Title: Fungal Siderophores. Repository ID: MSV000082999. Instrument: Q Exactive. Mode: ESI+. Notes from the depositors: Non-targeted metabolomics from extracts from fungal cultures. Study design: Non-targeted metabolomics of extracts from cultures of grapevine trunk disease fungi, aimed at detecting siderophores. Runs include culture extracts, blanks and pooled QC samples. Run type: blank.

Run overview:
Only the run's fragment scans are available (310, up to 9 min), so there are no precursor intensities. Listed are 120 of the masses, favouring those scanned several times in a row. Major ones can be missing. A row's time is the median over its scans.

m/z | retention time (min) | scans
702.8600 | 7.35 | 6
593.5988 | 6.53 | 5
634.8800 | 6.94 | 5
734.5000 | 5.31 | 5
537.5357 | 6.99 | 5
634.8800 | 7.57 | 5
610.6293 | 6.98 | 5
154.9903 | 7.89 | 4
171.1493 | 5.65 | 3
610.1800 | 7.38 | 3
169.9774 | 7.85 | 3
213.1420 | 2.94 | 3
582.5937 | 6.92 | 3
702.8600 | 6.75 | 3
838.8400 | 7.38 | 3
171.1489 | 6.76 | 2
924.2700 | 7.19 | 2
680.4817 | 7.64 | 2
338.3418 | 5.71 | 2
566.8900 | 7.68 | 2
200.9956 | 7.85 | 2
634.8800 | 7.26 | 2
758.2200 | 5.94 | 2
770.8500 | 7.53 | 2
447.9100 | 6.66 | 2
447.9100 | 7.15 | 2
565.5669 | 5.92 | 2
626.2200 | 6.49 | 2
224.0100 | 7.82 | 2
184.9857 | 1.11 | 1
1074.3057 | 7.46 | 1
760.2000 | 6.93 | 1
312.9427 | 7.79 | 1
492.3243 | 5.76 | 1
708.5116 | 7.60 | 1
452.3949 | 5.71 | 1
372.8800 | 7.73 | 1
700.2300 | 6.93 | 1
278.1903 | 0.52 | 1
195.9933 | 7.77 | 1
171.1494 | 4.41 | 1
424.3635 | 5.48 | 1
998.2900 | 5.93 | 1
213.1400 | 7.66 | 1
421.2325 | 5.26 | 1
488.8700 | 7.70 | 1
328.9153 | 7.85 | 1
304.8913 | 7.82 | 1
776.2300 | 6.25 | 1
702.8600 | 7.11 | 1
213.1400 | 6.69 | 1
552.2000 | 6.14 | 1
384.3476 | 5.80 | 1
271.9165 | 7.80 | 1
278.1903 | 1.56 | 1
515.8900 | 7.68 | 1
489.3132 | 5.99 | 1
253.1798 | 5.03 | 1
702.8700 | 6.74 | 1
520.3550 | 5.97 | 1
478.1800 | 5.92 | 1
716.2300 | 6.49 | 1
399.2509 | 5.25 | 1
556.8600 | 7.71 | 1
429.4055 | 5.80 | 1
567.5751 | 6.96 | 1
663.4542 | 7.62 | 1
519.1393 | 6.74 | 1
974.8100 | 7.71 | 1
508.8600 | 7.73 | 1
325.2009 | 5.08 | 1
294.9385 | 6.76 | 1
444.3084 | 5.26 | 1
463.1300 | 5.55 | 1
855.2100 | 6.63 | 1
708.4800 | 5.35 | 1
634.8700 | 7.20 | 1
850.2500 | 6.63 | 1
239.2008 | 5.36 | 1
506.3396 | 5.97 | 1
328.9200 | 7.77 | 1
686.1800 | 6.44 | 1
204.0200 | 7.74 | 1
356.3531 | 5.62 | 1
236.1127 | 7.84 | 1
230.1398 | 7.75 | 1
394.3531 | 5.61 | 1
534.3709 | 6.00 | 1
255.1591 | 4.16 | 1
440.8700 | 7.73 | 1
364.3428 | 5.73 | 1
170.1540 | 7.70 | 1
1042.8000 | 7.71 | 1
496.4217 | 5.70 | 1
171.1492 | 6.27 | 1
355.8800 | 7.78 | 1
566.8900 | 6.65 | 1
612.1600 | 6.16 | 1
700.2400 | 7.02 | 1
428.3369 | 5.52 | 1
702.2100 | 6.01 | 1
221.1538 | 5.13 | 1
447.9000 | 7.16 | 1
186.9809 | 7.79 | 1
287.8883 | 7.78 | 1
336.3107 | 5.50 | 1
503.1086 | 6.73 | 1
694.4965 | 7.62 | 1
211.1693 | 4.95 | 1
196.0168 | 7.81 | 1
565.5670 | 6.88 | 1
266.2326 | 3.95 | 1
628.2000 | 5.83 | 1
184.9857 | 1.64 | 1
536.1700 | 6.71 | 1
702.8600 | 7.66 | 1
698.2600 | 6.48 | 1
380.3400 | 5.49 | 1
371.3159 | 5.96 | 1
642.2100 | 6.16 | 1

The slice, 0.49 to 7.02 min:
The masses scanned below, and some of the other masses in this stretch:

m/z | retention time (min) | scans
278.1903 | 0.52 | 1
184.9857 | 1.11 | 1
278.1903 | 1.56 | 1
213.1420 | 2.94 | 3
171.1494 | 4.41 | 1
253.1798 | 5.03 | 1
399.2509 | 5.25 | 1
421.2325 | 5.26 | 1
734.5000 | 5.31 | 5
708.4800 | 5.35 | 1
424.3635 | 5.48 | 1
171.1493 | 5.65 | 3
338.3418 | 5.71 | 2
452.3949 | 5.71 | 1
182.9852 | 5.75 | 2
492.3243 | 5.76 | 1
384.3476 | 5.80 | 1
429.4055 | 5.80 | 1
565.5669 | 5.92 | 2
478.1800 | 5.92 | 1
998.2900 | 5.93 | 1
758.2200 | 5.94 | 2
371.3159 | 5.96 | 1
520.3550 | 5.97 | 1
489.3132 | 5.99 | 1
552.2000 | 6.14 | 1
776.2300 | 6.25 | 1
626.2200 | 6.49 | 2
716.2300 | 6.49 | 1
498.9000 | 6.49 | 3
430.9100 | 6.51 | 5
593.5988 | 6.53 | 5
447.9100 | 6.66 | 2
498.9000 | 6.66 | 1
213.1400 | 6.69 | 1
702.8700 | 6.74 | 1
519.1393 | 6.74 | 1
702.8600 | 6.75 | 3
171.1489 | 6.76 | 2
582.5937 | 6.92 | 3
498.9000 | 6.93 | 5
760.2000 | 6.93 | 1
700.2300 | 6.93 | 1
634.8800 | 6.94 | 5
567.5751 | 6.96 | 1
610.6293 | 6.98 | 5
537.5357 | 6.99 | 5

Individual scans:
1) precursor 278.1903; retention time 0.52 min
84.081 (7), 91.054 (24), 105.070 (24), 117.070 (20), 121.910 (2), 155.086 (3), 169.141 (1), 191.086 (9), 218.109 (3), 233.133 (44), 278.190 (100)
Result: Level 2: Amitriptyline | C20H23N | [M+H]+ | c1ccc2c(c1)C(=CCCN(C)C)c1ccccc1CC2.
Annotated peaks: 278.190 = precursor | 233.133 = C18H17+ | 191.086 = C15H11+ | 155.086 = C12H11+ | 117.070 = C9H9+ | 105.070 = C8H9+ | 91.054 = C7H7+ benzyl/tropylium | 84.081 = C5H10N+

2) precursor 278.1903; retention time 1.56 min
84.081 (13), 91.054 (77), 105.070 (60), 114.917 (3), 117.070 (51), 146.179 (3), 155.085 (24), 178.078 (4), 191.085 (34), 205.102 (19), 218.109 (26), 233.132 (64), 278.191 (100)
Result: C20H23N, seen as [M+H]+. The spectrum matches Amitriptyline, CN(C)CCC=C1c2ccccc2CCc2ccccc21 (MSI level 2). Compound class: Benzenoids / Dibenzocycloheptenes.
Annotated peaks: 278.191 = precursor | 233.132 = C18H17+ | 205.102 = C16H13+ (piece *C=C1c2ccccc2CCc2ccccc21) | 191.085 = C15H11+ | 155.085 = C12H11+ | 117.070 = C9H9+ | 105.070 = C8H9+ | 91.054 = C7H7+ benzyl/tropylium | 84.081 = C5H10N+

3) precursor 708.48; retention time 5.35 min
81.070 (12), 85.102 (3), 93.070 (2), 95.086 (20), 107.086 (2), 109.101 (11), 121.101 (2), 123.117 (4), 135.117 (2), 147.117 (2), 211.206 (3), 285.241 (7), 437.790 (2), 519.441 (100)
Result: Lipid: PG 30:2 (C36H67O10P, [M+NH4]+).
Annotated peaks: 519.441 = C33H59O4+ | 285.241 = C17H33O3+ | 109.101 = C8H13+ | 95.086 = C7H11+ | 81.070 = C6H9+

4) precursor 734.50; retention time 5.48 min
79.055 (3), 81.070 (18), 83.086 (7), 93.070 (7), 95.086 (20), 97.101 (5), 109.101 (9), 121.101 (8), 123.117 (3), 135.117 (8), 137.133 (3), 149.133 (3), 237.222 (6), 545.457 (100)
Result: Fragments are those of a phosphatidylglycerol (or its isomer BMP). Mass fits PG 32:3, C38H69O10P, as [M+NH4]+.
Annotated peaks: 545.457 = C35H61O4+ | 237.222 = C16H29O+ | 135.117 = C10H15+ | 121.101 = C9H13+ | 109.101 = C8H13+ | 97.101 = C7H13+ | 95.086 = C7H11+ | 93.070 = C7H9+ | 83.086 = C6H11+ | 81.070 = C6H9+

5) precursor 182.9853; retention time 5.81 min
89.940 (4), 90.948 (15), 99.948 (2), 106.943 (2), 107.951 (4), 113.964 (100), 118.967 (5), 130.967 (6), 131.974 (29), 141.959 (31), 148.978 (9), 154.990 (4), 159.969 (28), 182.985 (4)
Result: Reads as inorganic or metal-containing ion.

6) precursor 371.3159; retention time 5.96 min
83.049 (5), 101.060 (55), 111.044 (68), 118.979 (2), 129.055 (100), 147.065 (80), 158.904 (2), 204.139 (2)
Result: Neutral formula C22H42O4 ([M+H]+); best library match Di(2-ethylhexyl) adipate, SMILES CCCCC(CC)COC(=O)CCCCC(=O)OCC(CC)CCCC.
Annotated peaks: 147.065 = C6H11O4+ | 129.055 = C6H9O3+ | 111.044 = C6H7O2+ | 101.060 = C5H9O2+ | 83.049 = C5H7O+

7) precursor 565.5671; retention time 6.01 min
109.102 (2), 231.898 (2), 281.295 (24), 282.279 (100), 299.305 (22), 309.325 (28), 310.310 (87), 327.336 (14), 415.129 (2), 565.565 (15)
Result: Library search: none. No formula scored well.

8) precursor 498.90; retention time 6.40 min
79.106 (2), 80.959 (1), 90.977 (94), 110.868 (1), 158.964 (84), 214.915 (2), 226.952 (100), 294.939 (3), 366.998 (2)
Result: Reads as salt cluster ion.

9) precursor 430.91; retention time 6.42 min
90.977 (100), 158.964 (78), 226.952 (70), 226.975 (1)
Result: Reads as salt cluster ion.

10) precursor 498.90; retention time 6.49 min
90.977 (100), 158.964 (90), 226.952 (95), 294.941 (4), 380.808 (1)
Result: Reads as salt cluster ion.

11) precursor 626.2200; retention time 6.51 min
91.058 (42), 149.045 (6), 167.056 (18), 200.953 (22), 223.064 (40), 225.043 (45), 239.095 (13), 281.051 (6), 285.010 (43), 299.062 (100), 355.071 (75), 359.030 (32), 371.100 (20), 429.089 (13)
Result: Reads as siloxane background ion.

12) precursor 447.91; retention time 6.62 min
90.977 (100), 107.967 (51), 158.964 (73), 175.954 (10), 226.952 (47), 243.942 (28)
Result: Reads as inorganic or metal-containing ion.

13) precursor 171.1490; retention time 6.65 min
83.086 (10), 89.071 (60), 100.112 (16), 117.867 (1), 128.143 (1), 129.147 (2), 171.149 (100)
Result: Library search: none. No formula scored well.

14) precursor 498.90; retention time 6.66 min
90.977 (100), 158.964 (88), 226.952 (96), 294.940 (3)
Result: Reads as salt cluster ion.

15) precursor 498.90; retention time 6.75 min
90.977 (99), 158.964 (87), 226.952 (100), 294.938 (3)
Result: Reads as salt cluster ion.

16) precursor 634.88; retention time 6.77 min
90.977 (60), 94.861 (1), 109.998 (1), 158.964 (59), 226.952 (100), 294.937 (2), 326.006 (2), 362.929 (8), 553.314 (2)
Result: Reads as salt cluster ion.

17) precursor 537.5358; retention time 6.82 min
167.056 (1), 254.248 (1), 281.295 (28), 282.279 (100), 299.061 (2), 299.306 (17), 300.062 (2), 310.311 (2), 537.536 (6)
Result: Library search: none. No formula scored well.

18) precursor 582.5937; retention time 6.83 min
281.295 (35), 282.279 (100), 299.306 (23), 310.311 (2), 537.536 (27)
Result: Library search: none. No formula scored well.

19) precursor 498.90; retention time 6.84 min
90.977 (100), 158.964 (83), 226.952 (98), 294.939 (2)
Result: Reads as salt cluster ion.

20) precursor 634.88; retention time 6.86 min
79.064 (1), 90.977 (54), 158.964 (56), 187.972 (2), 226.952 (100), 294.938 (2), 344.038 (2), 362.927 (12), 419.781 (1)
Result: Reads as salt cluster ion.

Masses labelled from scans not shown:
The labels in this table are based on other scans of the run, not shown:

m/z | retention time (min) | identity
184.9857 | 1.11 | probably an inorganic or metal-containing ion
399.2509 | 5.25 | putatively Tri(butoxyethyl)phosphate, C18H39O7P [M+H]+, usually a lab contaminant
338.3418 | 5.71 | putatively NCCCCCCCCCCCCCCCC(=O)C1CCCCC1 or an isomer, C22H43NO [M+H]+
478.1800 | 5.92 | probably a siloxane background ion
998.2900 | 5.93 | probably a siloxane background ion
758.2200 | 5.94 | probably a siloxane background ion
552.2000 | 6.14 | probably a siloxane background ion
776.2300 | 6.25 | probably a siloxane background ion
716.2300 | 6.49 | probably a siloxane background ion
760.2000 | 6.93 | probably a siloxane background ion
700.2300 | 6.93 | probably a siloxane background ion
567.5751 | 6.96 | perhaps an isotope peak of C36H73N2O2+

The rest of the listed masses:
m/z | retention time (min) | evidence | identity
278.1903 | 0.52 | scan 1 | putatively Amitriptyline, C20H23N [M+H]+
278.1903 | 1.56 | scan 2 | putatively Amitriptyline, C20H23N [M+H]+
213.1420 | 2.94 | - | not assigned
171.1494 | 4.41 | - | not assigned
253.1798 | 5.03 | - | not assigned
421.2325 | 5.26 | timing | probably [M+Na]+ of the molecule that gives 399.2509 (putatively Tri(butoxyethyl)phosphate), usually a lab contaminant
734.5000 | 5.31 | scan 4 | PG 32:3 or its isomer BMP, C38H69O10P [M+NH4]+
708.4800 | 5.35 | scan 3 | PG 30:2 or its isomer BMP, C36H67O10P [M+NH4]+
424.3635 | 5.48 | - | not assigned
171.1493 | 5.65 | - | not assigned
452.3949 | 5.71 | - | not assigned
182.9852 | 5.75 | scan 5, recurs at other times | probably an inorganic or metal-containing ion (perhaps background, or a peak's tail)
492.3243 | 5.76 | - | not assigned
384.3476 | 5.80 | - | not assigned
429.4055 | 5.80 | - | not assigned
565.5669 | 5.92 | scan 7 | not assigned
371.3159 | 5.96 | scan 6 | putatively Di(2-ethylhexyl) adipate, C22H42O4 [M+H]+, usually a lab contaminant
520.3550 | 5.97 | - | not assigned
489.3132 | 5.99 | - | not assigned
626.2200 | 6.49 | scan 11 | probably a siloxane background ion
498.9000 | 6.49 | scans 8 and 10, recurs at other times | probably a salt cluster ion (perhaps background, or a peak's tail)
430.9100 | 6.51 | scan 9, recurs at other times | probably a salt cluster ion (perhaps background, or a peak's tail)
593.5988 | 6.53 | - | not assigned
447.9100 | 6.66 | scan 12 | probably an inorganic or metal-containing ion
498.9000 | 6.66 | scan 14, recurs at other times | probably a salt cluster ion (perhaps background, or a peak's tail)
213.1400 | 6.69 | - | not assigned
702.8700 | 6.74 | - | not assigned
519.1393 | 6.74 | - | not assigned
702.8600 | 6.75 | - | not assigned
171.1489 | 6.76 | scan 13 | not assigned
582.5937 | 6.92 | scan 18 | not assigned
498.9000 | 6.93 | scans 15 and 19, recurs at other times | probably a salt cluster ion (perhaps background, or a peak's tail)
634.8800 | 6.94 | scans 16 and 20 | probably a salt cluster ion
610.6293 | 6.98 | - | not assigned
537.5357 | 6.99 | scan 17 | not assigned

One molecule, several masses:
- At 5.25 min, 2 masses probably come from one molecule, putatively Tri(butoxyethyl)phosphate (C18H39O7P), usually a lab contaminant: 399.2509 [M+H]+ and 421.2325 [M+Na]+.